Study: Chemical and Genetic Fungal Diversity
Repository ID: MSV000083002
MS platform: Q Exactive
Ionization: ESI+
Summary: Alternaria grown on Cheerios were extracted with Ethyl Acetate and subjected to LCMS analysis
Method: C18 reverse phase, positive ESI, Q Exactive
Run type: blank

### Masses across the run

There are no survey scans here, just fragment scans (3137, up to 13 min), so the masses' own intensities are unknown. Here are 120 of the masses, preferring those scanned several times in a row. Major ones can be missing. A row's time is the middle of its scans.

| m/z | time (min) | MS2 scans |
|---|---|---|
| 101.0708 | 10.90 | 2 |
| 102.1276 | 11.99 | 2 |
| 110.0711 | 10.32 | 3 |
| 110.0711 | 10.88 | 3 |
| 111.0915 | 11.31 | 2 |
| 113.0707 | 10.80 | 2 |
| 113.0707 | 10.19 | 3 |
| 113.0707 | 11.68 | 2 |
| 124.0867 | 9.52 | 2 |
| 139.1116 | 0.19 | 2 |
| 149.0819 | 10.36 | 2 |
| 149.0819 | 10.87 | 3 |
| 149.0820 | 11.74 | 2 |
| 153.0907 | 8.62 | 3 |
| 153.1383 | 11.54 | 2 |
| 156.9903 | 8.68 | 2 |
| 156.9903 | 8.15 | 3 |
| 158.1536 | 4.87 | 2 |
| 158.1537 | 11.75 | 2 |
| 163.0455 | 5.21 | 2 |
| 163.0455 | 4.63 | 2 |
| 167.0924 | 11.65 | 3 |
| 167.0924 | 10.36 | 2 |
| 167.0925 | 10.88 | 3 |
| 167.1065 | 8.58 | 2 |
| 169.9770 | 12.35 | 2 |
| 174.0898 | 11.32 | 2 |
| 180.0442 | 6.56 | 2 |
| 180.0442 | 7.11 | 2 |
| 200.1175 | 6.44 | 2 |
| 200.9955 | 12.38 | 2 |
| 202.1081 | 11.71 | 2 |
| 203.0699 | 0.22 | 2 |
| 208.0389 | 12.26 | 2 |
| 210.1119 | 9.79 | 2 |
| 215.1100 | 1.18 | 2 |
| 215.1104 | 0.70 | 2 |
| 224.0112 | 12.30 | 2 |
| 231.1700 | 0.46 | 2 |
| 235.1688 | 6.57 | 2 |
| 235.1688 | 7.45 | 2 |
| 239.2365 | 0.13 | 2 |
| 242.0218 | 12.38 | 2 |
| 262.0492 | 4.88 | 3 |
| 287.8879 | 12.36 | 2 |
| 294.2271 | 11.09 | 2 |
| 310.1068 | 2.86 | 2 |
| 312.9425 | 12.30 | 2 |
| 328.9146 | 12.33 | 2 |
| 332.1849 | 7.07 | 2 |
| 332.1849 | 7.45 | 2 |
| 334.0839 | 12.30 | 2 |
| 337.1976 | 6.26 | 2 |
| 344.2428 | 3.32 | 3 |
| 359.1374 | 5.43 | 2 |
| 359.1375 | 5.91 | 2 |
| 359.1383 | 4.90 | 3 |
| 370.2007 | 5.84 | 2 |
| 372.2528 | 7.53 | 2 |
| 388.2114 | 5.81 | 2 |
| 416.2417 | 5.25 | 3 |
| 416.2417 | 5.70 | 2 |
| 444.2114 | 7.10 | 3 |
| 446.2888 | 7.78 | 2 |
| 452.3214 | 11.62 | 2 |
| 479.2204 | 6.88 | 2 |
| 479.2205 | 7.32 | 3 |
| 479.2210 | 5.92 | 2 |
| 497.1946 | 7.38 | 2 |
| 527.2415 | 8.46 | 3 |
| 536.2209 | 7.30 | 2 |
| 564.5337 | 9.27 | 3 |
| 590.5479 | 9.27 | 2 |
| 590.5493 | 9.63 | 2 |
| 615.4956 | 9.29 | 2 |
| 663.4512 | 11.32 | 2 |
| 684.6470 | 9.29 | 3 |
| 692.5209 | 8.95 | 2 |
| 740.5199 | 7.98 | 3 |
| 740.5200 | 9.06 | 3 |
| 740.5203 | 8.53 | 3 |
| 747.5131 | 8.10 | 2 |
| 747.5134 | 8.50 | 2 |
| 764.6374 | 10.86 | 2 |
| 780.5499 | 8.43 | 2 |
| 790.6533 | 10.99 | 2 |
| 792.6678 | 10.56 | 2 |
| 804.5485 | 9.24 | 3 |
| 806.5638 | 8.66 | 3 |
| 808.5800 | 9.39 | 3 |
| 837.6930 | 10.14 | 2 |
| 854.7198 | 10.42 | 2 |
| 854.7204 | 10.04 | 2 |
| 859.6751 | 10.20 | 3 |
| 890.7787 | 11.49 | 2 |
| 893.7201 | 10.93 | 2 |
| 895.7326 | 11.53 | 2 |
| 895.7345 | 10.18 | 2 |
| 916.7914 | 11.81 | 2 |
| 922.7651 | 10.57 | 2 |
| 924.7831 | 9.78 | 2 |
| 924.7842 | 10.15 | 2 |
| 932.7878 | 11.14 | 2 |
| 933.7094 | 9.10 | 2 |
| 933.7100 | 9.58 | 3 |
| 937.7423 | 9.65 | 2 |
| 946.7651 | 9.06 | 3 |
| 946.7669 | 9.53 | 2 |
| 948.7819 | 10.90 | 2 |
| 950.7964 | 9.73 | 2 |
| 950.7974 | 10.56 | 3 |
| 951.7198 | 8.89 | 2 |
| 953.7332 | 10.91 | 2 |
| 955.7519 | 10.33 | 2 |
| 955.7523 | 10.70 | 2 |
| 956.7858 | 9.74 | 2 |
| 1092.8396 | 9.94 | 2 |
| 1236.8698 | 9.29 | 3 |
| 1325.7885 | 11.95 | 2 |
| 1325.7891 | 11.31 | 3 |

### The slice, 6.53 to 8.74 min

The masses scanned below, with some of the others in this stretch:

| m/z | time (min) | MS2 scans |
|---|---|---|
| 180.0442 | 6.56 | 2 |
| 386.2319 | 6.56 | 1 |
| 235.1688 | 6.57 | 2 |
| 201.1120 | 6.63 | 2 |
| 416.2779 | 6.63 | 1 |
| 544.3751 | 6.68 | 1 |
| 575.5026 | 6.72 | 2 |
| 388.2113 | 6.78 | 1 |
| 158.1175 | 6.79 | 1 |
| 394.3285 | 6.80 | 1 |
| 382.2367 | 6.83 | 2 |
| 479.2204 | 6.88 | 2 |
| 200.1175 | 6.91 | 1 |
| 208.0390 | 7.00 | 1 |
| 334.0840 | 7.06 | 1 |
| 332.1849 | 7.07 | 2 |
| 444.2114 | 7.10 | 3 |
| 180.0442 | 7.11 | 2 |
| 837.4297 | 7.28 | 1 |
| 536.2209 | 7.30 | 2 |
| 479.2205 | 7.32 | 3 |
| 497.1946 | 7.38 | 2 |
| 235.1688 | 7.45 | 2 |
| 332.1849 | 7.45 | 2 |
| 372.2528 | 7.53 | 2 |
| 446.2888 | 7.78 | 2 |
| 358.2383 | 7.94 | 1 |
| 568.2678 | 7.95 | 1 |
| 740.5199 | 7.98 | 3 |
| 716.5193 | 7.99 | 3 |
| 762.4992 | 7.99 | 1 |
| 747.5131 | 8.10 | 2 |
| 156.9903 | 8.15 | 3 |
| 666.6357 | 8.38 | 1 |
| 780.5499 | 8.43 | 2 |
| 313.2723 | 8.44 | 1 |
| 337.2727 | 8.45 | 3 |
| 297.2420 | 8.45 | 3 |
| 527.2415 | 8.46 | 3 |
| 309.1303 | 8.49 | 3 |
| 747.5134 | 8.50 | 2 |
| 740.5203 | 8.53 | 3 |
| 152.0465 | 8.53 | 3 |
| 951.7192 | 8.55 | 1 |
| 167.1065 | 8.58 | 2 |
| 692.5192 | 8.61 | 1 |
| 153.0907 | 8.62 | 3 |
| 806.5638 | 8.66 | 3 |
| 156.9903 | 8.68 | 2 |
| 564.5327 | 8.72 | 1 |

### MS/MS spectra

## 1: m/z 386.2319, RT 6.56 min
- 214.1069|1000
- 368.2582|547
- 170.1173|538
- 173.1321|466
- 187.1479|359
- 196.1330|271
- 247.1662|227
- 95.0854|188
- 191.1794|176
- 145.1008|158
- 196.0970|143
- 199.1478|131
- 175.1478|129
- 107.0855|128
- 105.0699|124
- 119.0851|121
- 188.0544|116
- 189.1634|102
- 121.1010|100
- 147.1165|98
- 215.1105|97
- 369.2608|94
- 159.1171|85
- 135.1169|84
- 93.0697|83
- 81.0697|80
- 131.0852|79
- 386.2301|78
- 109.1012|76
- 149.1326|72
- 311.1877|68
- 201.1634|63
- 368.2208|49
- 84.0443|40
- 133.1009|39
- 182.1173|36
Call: C23H32NO4+; most likely C23H31NO4 as [M+H]+. No structure assigned. Estimated probability 0.94.
Fragment ions: 81.0697: C6H9+ | 84.0443: C4H6NO+ | 93.0697: C7H9+ | 95.0854: C7H11+ | 105.0699: C8H9+ | 107.0855: C8H11+ | 109.1012: C8H13+ | 119.0851: C9H11+ | 121.1010: C9H13+ | 131.0852: C10H11+ | 135.1169: C10H15+ | 145.1008: C11H13+ | 147.1165: C11H15+ | 149.1326: C11H17+ | 159.1171: C12H15+ | 170.1173: C9H16NO2+ | 173.1321: C13H17+ | 175.1478: C13H19+ | 187.1479: C14H19+ | 189.1634: C14H21+ | 191.1794: C14H23+ | 196.0970: C10H14NO3+ | 196.1330: C11H18NO2+ | 199.1478: C15H19+ | 201.1634: C15H21+ | 214.1069: C10H16NO4+ | 368.2208: C23H30NO3+ (H2O lost) | 386.2301: C23H32NO4+ (precursor)

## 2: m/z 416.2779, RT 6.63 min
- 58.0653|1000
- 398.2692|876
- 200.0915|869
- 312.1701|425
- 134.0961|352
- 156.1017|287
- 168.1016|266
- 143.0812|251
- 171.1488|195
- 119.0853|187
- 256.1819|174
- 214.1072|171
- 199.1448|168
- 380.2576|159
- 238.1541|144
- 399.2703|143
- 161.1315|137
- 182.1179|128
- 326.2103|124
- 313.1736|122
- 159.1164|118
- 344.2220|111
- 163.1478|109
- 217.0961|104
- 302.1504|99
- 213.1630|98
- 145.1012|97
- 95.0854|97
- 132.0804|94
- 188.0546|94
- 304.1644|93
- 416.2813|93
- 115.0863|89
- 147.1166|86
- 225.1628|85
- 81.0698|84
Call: C25H38NO4+; most likely C25H37NO4 as [M+H]+. No structure assigned. Estimated probability 0.98.
Possible structures for C25H37NO4 [M+H]+ (probability): CC1CC(C)C2C(C=CC(C3(C)OC3C)C2C(=O)C2=C(O)C(C(C)C)N(C)C2=O)C1 (0.27) | something else (0.73)
Fragment ions: 58.0653: C3H8N+ | 81.0698: C6H9+ | 95.0854: C7H11+ | 119.0853: C9H11+ | 132.0804: C9H10N+ | 134.0961: C9H12N+ | 145.1012: C11H13+ | 147.1166: C11H15+ | 156.1017: C8H14NO2+ | 159.1164: C12H15+ | 161.1315: C12H17+ | 163.1478: C12H19+ | 168.1016: C9H14NO2+ | 182.1179: C10H16NO2+ | 200.0915: C9H14NO4+ | 213.1630: C16H21+ | 214.1072: C10H16NO4+ | 225.1628: C17H21+ | 256.1819: C18H24O+• | 326.2103: C21H28NO2+ (C4H10O2 lost) | 344.2220: C21H30NO3+ (C4H8O lost) | 380.2576: C25H34NO2+ (2 H2O lost) | 398.2692: C25H36NO3+ (H2O lost) | 416.2813: C25H38NO4+ (precursor)

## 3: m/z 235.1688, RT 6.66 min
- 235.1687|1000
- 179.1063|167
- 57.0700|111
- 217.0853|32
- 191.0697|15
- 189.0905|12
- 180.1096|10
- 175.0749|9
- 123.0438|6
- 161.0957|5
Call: C15H23O2+; most likely C15H22O2 as [M+H]+. No structure assigned. Estimated probability 0.94.
Possible structures for C15H22O2 [M+H]+ (probability): 3,5-Ditert-butyl-4-hydroxybenzaldehyde, CC(C)(C)c1cc(C=O)cc(C(C)(C)C)c1O (0.38) | 3,5-Di-tert-butylsalicylaldehyde, CC(C)(C)c1cc(C=O)c(O)c(C(C)(C)C)c1 (0.19) | 3,5-Di-tert-butylbenzoic acid, CC(C)(C)c1cc(C(=O)O)cc(C(C)(C)C)c1 (0.04) | something else (0.39)
Fragment ions: 57.0700: C4H9+ | 179.1063: C11H15O2+ (C4H8 lost) | 235.1687: C15H23O2+ (precursor)

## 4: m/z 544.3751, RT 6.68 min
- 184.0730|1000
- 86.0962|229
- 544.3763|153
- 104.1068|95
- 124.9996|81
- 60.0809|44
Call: Ion formula C29H55NO6P+; adduct and structure open. Estimated probability 0.97.
Possible structures for C29H55NO6P [M]+ (probability): CC1CC=CCCC=CCCCCCCCCCCCCC(OP(=O)(O)OCC[N+](C)(C)C)CC(=O)O1 (0.11) | something else (0.89)
Fragment ions: 60.0809: C3H10N+ | 86.0962: C5H12N+ | 104.1068: C5H14NO+ | 124.9996: C2H6O4P+ | 184.0730: C5H15NO4P+ | 544.3763: C29H55NO6P+ (precursor)

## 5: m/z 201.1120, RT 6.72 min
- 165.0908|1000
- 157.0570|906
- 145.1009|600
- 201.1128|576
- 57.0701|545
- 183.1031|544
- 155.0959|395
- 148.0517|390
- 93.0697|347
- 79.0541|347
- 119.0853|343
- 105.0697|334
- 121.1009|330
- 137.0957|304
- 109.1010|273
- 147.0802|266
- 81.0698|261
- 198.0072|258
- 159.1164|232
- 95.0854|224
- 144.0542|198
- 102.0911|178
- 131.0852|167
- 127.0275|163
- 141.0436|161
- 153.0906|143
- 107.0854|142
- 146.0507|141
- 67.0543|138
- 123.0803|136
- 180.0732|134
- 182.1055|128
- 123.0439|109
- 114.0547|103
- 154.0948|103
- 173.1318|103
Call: C10H17O4+; most likely C10H16O4 as [M+H]+. No structure assigned. Estimated probability 0.94.
Fragment ions: 57.0701: C4H9+ | 67.0543: C5H7+ | 79.0541: C6H7+ | 81.0698: C6H9+ | 93.0697: C7H9+ | 95.0854: C7H11+ | 105.0697: C8H9+ | 107.0854: C8H11+ (C2H6O4 lost) | 109.1010: C8H13+ (C2H4O4 lost) | 119.0853: C9H11+ | 121.1009: C9H13+ (CH4O4 lost) | 123.0439: C7H7O2+ | 123.0803: C8H11O+ (C2H6O3 lost) | 137.0957: C9H13O+ (CH2O2 + H2O lost) | 147.0802: C10H11O+ (3 H2O lost) | 153.0906: C9H13O2+ (CH4O2 lost) | 165.0908: C10H13O2+ (2 H2O lost) | 201.1128: C10H17O4+ (precursor)

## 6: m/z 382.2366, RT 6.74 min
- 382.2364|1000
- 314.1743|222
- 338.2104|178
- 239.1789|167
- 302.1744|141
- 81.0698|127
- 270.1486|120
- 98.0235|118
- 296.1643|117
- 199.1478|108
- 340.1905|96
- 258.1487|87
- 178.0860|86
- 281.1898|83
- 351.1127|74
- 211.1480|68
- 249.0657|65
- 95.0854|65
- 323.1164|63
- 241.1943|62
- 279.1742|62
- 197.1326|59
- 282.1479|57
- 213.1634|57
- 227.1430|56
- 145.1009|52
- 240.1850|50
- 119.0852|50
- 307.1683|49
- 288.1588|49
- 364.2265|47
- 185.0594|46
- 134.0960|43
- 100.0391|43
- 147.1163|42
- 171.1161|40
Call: Ion formula C24H32NO3+; adduct and structure open. Estimated probability 1.00.
Fragment ions: 81.0698: C6H9+ | 95.0854: C7H11+ | 98.0235: C4H4NO2+ | 100.0391: C4H6NO2+ | 119.0852: C9H11+ | 134.0960: C9H12N+ | 145.1009: C11H13+ | 147.1163: C11H15+ | 171.1161: C13H15+ | 178.0860: C10H12NO2+ | 185.0594: C12H9O2+ | 197.1326: C15H17+ | 199.1478: C15H19+ | 211.1480: C16H19+ | 213.1634: C16H21+ | 227.1430: C16H19O+ | 239.1789: C18H23+ | 241.1943: C18H25+ | 258.1487: C16H20NO2+ | 270.1486: C17H20NO2+ | 279.1742: C20H23O+ | 281.1898: C20H25O+ | 282.1479: C18H20NO2+ | 288.1588: C17H22NO3+ (C7H10 lost) | 296.1643: C19H22NO2+ (C5H10O lost) | 302.1744: C18H24NO3+ (C6H8 lost) | 307.1683: C21H23O2+ (C3H9NO lost) | 314.1743: C19H24NO3+ (C5H8 lost) | 338.2104: C22H28NO2+ (C2H4O lost) | 340.1905: C21H26NO3+ (C3H6 lost) | 364.2265: C24H30NO2+ (H2O lost) | 382.2364: C24H32NO3+ (precursor)

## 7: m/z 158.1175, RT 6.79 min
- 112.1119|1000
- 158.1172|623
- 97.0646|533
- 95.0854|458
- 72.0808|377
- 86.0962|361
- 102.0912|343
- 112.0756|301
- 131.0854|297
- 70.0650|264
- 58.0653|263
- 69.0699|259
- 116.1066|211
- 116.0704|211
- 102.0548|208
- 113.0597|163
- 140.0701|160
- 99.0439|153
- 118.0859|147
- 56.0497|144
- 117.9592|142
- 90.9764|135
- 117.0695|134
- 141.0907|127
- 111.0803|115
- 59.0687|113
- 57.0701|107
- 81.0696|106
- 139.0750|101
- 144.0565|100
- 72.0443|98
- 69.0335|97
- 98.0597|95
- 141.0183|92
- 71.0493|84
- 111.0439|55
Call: C8H16NO2+; most likely C8H15NO2 as [M+H]+. No structure assigned. Estimated probability 0.92.
Possible structures for C8H15NO2 [M+H]+ (probability): 2-aminooct-4-enoic acid, CCCC=CCC(N)C(=O)O (0.20) | something else (0.80)
Fragment ions: 56.0497: C3H6N+ | 57.0701: C4H9+ | 58.0653: C3H8N+ | 69.0335: C4H5O+ (C4H11NO lost) | 69.0699: C5H9+ (C3H7NO2 lost) | 70.0650: C4H8N+ (C4H8O2 lost) | 71.0493: C4H7O+ (C4H9NO lost) | 72.0443: C3H6NO+ (C5H10O lost) | 72.0808: C4H10N+ (C4H6O2 lost) | 81.0696: C6H9+ (C2H7NO2 lost) | 86.0962: C5H12N+ (C3H4O2 lost) | 95.0854: C7H11+ (CH5NO2 lost) | 97.0646: C6H9O+ (C2H7NO lost) | 98.0597: C5H8NO+ (C3H8O lost) | 99.0439: C5H7O2+ (C3H9N lost) | 102.0548: C4H8NO2+ (C4H8 lost) | 102.0912: C5H12NO+ (C3H4O lost) | 111.0803: C7H11O+ (CH5NO lost) | 112.0756: C6H10NO+ (C2H6O lost) | 112.1119: C7H14N+ (CH2O2 lost) | 113.0597: C6H9O2+ (C2H7N lost) | 116.0704: C5H10NO2+ (C3H6 lost) | 116.1066: C6H14NO+ (C2H2O lost) | 118.0859: C5H12NO2+ (C3H4 lost) | 141.0907: C8H13O2+ (NH3 lost) | 158.1172: C8H16NO2+ (precursor)

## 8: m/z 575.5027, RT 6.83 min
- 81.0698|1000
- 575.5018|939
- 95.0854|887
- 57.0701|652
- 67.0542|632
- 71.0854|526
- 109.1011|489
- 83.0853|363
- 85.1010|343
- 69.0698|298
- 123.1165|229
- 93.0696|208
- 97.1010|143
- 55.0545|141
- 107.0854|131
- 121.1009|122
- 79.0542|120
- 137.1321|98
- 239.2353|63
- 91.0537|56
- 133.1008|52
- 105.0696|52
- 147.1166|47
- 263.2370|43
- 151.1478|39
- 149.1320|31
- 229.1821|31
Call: C37H67O4+; most likely C37H68O5 as [M+H-H2O]+. No structure assigned. Estimated probability 0.95.
Fragment ions: 55.0545: C4H7+ | 57.0701: C4H9+ | 67.0542: C5H7+ | 69.0698: C5H9+ | 71.0854: C5H11+ | 79.0542: C6H7+ | 81.0698: C6H9+ | 83.0853: C6H11+ | 85.1010: C6H13+ | 91.0537: C7H7+ | 93.0696: C7H9+ | 95.0854: C7H11+ | 97.1010: C7H13+ | 105.0696: C8H9+ | 107.0854: C8H11+ | 109.1011: C8H13+ | 121.1009: C9H13+ | 123.1165: C9H15+ | 133.1008: C10H13+ | 137.1321: C10H17+ | 147.1166: C11H15+ | 263.2370: C18H31O+ | 575.5018: C37H67O4+ (precursor)

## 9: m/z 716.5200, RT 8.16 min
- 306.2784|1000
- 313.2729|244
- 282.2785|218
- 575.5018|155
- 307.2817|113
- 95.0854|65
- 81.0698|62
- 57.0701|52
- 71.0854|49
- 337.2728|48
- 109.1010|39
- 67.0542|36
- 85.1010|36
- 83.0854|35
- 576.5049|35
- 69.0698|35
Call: [M+H]+ of PE 34:2, C39H74NO8P. Estimated probability 0.94.
Fragment ions: 57.0701: C4H9+ | 71.0854: C5H11+ | 81.0698: C6H9+ | 95.0854: C7H11+ | 282.2785: C18H36NO+ | 306.2784: C20H36NO+ | 313.2729: C19H37O3+ | 337.2728: C21H37O3+ | 575.5018: C37H67O4+

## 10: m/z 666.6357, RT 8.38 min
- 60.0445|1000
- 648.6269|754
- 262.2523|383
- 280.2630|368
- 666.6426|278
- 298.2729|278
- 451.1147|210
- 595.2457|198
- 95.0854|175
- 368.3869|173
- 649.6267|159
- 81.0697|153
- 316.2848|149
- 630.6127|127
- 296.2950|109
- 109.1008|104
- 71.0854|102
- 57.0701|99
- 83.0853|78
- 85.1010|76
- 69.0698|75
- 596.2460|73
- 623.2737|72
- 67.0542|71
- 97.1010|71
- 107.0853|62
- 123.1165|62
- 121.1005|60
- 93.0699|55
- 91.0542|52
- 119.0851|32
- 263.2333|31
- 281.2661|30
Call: C42H84NO4+; most likely C42H83NO4 as [M+H]+. No structure assigned. Estimated probability 0.97.
Fragment ions: 57.0701: C4H9+ | 60.0445: C2H6NO+ | 67.0542: C5H7+ | 69.0698: C5H9+ | 71.0854: C5H11+ | 81.0697: C6H9+ | 83.0853: C6H11+ | 85.1010: C6H13+ | 91.0542: C7H7+ | 93.0699: C7H9+ | 95.0854: C7H11+ | 97.1010: C7H13+ | 107.0853: C8H11+ | 109.1008: C8H13+ | 121.1005: C9H13+ | 123.1165: C9H15+ | 262.2523: C18H32N+ | 280.2630: C18H34NO+ | 296.2950: C19H38NO+ | 298.2729: C18H36NO2+ | 316.2848: C18H38NO3+ | 368.3869: C24H50NO+ | 648.6269: C42H82NO3+ (H2O lost) | 666.6426: C42H84NO4+ (precursor)

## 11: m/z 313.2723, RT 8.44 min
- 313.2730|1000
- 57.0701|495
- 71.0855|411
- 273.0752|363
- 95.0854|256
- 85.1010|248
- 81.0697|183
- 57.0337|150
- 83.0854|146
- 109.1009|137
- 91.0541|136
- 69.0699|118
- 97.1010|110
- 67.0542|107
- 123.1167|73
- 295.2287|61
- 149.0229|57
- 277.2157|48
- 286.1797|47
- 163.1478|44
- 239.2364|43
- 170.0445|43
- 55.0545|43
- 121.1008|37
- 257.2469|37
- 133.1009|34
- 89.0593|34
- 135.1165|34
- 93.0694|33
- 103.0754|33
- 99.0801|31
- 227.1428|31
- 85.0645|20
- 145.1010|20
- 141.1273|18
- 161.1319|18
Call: Ion formula C19H37O3+; adduct and structure open. Estimated probability 1.00.
Fragment ions: 55.0545: C4H7+ | 57.0337: C3H5O+ | 57.0701: C4H9+ | 67.0542: C5H7+ | 69.0699: C5H9+ | 71.0855: C5H11+ | 81.0697: C6H9+ | 83.0854: C6H11+ | 85.0645: C5H9O+ | 85.1010: C6H13+ | 91.0541: C7H7+ | 93.0694: C7H9+ | 95.0854: C7H11+ | 97.1010: C7H13+ | 99.0801: C6H11O+ | 103.0754: C5H11O2+ | 109.1009: C8H13+ | 121.1008: C9H13+ | 123.1167: C9H15+ | 133.1009: C10H13+ | 135.1165: C10H15+ | 145.1010: C11H13+ | 163.1478: C12H19+ | 239.2364: C16H31O+ (C3H6O2 lost) | 257.2469: C16H33O2+ (C3H4O lost) | 313.2730: C19H37O3+ (precursor)

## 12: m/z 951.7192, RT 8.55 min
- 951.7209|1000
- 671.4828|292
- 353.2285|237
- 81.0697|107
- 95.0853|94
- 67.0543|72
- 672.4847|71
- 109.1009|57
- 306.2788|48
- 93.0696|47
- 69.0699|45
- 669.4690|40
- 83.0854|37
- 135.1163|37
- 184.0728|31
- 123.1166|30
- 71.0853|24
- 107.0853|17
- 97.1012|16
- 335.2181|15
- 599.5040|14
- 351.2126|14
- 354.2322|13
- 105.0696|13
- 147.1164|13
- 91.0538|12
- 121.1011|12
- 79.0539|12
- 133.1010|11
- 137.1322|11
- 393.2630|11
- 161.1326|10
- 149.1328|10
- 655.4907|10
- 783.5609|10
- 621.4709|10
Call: Tentative composition C57H100NaO9+.
Fragment ions: 67.0543: C5H7+ | 69.0699: C5H9+ | 71.0853: C5H11+ | 79.0539: C6H7+ | 81.0697: C6H9+ | 83.0854: C6H11+ | 91.0538: C7H7+ | 93.0696: C7H9+ | 95.0853: C7H11+ | 97.1012: C7H13+ | 105.0696: C8H9+ | 107.0853: C8H11+ | 109.1009: C8H13+ | 121.1011: C9H13+ | 123.1166: C9H15+ | 135.1163: C10H15+ | 147.1164: C11H15+ | 335.2181: C18H32NaO4+ | 351.2126: C18H32NaO5+ | 353.2285: C18H34NaO5+ | 599.5040: C39H67O4+ | 671.4828: C39H68NaO7+ | 951.7209: C57H100NaO9+ (precursor)

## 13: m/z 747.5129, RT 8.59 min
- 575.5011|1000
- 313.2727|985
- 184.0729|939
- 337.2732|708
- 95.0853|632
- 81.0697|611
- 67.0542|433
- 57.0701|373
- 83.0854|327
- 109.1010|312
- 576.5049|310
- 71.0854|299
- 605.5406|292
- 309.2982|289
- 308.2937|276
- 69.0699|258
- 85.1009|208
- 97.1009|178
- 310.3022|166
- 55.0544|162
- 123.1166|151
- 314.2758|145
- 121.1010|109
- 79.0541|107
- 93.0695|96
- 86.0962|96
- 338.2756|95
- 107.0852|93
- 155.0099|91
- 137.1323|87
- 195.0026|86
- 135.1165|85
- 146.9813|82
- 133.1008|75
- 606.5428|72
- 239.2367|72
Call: Fragments with one fitting formula: 137.1323 C10H17+, 135.1165 C10H15+, 133.1008 C10H13+, 123.1166 C9H15+, 121.1010 C9H13+, 109.1010 C8H13+, 107.0852 C8H11+, 97.1009 C7H13+, 95.0853 C7H11+, 93.0695 C7H9+, 86.0962 C5H12N+, 85.1009 C6H13+, 83.0854 C6H11+, 81.0697 C6H9+, 79.0541 C6H7+, 71.0854 C5H11+, 69.0699 C5H9+, 67.0542 C5H7+, 57.0701 C4H9+, 55.0544 C4H7+. Formula candidates: C42H71N2O9+ 0.32. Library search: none.

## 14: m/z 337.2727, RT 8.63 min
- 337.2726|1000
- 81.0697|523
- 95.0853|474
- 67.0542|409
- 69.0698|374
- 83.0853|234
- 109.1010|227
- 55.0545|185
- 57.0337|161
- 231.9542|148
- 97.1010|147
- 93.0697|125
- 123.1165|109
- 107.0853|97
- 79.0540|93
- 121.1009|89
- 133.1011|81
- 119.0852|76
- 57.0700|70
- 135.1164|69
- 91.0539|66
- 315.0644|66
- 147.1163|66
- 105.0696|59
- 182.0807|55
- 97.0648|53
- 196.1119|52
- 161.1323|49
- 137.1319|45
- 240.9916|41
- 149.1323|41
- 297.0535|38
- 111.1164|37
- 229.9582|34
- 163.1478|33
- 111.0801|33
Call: A weak lead: MG 18:2, C21H38O4, [M+H-H2O]+. Estimated probability 0.70.
Fragment ions: 55.0545: C4H7+ | 57.0337: C3H5O+ | 57.0700: C4H9+ | 67.0542: C5H7+ | 69.0698: C5H9+ | 79.0540: C6H7+ | 81.0697: C6H9+ | 83.0853: C6H11+ | 91.0539: C7H7+ | 93.0697: C7H9+ | 95.0853: C7H11+ | 97.0648: C6H9O+ | 97.1010: C7H13+ | 105.0696: C8H9+ | 107.0853: C8H11+ | 109.1010: C8H13+ | 111.0801: C7H11O+ | 111.1164: C8H15+ | 119.0852: C9H11+ | 121.1009: C9H13+ | 123.1165: C9H15+ | 133.1011: C10H13+ | 135.1164: C10H15+ | 137.1319: C10H17+ | 147.1163: C11H15+ | 149.1323: C11H17+ | 161.1323: C12H17+ | 163.1478: C12H19+ | 337.2726: C21H37O3+ (precursor)

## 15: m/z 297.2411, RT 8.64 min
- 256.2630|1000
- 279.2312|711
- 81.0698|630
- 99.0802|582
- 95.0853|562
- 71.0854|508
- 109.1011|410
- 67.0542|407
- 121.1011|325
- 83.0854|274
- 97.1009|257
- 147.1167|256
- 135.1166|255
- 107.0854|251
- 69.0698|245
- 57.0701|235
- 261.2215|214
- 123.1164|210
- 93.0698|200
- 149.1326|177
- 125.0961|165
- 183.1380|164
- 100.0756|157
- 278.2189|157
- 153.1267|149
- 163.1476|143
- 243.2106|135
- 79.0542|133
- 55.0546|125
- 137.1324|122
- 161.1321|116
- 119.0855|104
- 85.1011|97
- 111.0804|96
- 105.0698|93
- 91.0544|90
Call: Ion formula C18H33O3+; adduct and structure open. Estimated probability 1.00.
Fragment ions: 55.0546: C4H7+ | 57.0701: C4H9+ | 67.0542: C5H7+ | 69.0698: C5H9+ | 71.0854: C5H11+ | 79.0542: C6H7+ | 81.0698: C6H9+ | 83.0854: C6H11+ | 85.1011: C6H13+ | 91.0544: C7H7+ | 93.0698: C7H9+ | 95.0853: C7H11+ | 97.1009: C7H13+ | 99.0802: C6H11O+ | 105.0698: C8H9+ | 107.0854: C8H11+ | 109.1011: C8H13+ | 111.0804: C7H11O+ | 119.0855: C9H11+ | 121.1011: C9H13+ | 123.1164: C9H15+ | 125.0961: C8H13O+ | 135.1166: C10H15+ | 137.1324: C10H17+ | 147.1167: C11H15+ | 149.1326: C11H17+ | 153.1267: C10H17O+ | 161.1321: C12H17+ | 163.1476: C12H19+ | 183.1380: C11H19O2+ | 243.2106: C18H27+ (3 H2O lost) | 261.2215: C18H29O+ (2 H2O lost) | 279.2312: C18H31O2+ (H2O lost)

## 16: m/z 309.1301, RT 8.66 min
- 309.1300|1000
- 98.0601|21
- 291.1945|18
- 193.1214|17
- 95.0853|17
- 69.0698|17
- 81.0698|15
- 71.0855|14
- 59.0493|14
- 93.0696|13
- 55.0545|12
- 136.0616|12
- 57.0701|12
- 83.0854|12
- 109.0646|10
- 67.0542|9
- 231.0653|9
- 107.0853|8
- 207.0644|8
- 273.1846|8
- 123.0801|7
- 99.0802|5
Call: Tentative composition C14H22NaO6+. This scan alone may not settle the call. Estimated probability 0.69.
Fragment ions: 55.0545: C4H7+ | 57.0701: C4H9+ | 59.0493: C3H7O+ | 67.0542: C5H7+ | 69.0698: C5H9+ | 71.0855: C5H11+ | 81.0698: C6H9+ | 83.0854: C6H11+ | 93.0696: C7H9+ | 95.0853: C7H11+ | 99.0802: C6H11O+ | 107.0853: C8H11+ | 109.0646: C7H9O+ | 123.0801: C8H11O+ | 193.1214: C12H17O2+ | 207.0644: C11H11O4+ | 309.1300: C14H22NaO6+ (precursor)

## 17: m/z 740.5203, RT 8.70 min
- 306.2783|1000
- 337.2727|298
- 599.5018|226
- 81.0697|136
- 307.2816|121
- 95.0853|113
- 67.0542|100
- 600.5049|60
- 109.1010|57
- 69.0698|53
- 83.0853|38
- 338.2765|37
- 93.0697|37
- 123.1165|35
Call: C41H75NO8P+; most likely C41H74NO8P as [M+H]+. No structure assigned. Estimated probability 0.99. Class: Glycerophospholipids.
Fragment ions: 67.0542: C5H7+ | 69.0698: C5H9+ | 81.0697: C6H9+ | 95.0853: C7H11+ | 109.1010: C8H13+ | 306.2783: C20H36NO+ | 337.2727: C21H37O3+ | 599.5018: C39H67O4+

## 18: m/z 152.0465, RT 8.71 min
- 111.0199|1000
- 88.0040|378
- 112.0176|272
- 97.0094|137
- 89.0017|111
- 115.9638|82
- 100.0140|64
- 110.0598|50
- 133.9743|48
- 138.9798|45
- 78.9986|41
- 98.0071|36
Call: Tentative composition C6H11KNO+. This ion alone may not settle the call. Estimated probability 0.64.
Fragment ions: 111.0199: C4H8KO+ (C2H3N lost)

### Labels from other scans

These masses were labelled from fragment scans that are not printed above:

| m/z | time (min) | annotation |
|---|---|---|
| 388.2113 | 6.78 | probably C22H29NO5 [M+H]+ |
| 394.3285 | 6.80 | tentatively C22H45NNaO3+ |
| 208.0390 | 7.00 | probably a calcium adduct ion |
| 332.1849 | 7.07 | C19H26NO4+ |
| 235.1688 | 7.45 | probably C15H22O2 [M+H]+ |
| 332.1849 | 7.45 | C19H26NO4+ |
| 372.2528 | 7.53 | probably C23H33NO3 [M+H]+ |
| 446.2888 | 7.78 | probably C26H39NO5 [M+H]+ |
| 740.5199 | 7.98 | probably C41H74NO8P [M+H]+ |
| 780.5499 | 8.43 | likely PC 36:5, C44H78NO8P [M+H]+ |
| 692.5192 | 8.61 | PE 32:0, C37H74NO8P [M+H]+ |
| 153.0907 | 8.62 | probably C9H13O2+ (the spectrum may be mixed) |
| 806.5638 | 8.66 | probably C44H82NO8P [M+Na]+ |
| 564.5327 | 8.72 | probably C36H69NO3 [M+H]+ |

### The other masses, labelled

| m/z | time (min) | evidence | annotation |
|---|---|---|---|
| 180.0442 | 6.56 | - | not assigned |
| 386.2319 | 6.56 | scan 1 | probably C23H31NO4 [M+H]+ |
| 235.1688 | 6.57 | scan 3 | probably C15H22O2 [M+H]+ |
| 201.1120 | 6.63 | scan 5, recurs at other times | probably C10H16O4 [M+H]+ (perhaps background, or a peak's tail) |
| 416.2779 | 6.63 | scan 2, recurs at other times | probably C25H37NO4 [M+H]+ (perhaps background, or a peak's tail) |
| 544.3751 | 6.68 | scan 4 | C29H55NO6P+ |
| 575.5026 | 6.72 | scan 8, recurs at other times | probably C37H68O5 [M+H-H2O]+ (perhaps background, or a peak's tail) |
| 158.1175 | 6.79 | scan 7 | probably C8H15NO2 [M+H]+ |
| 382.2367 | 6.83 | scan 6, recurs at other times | C24H32NO3+ (perhaps background, or a peak's tail) |
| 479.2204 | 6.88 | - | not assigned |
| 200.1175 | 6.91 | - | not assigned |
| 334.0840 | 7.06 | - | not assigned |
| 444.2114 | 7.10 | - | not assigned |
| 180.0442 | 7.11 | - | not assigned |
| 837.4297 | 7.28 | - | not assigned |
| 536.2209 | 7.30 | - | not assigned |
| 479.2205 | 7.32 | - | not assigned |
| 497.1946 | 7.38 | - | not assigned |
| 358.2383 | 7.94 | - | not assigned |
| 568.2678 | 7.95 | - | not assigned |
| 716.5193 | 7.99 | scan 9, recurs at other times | PE 34:2, C39H74NO8P [M+H]+ (perhaps background, or a peak's tail) |
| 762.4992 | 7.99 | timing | probably [M+Na]+ of the molecule that gives 740.5199 (C41H74NO8P) |
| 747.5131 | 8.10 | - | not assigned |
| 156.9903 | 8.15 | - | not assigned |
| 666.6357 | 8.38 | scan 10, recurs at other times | probably C42H83NO4 [M+H]+ (perhaps background, or a peak's tail) |
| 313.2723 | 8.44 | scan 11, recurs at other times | C19H37O3+ (perhaps background, or a peak's tail) |
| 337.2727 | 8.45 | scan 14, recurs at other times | tentatively MG 18:2, C21H38O4 [M+H-H2O]+ (perhaps background, or a peak's tail) |
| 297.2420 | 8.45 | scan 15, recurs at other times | C18H33O3+ (perhaps background, or a peak's tail) |
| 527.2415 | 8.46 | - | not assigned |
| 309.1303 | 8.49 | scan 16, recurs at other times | tentatively C14H22NaO6+ (perhaps background, or a peak's tail) |
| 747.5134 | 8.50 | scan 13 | not assigned |
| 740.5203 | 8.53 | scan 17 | probably C41H74NO8P [M+H]+ |
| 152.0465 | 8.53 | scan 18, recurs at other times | tentatively C6H11KNO+ (perhaps background, or a peak's tail) |
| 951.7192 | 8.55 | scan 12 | tentatively C57H100NaO9+ |
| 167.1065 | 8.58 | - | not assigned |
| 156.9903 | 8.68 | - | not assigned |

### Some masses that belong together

- At 7.98 min, 2 masses probably come from one molecule, C41H74NO8P: 740.5199 [M+H]+ and 762.4992 [M+Na]+.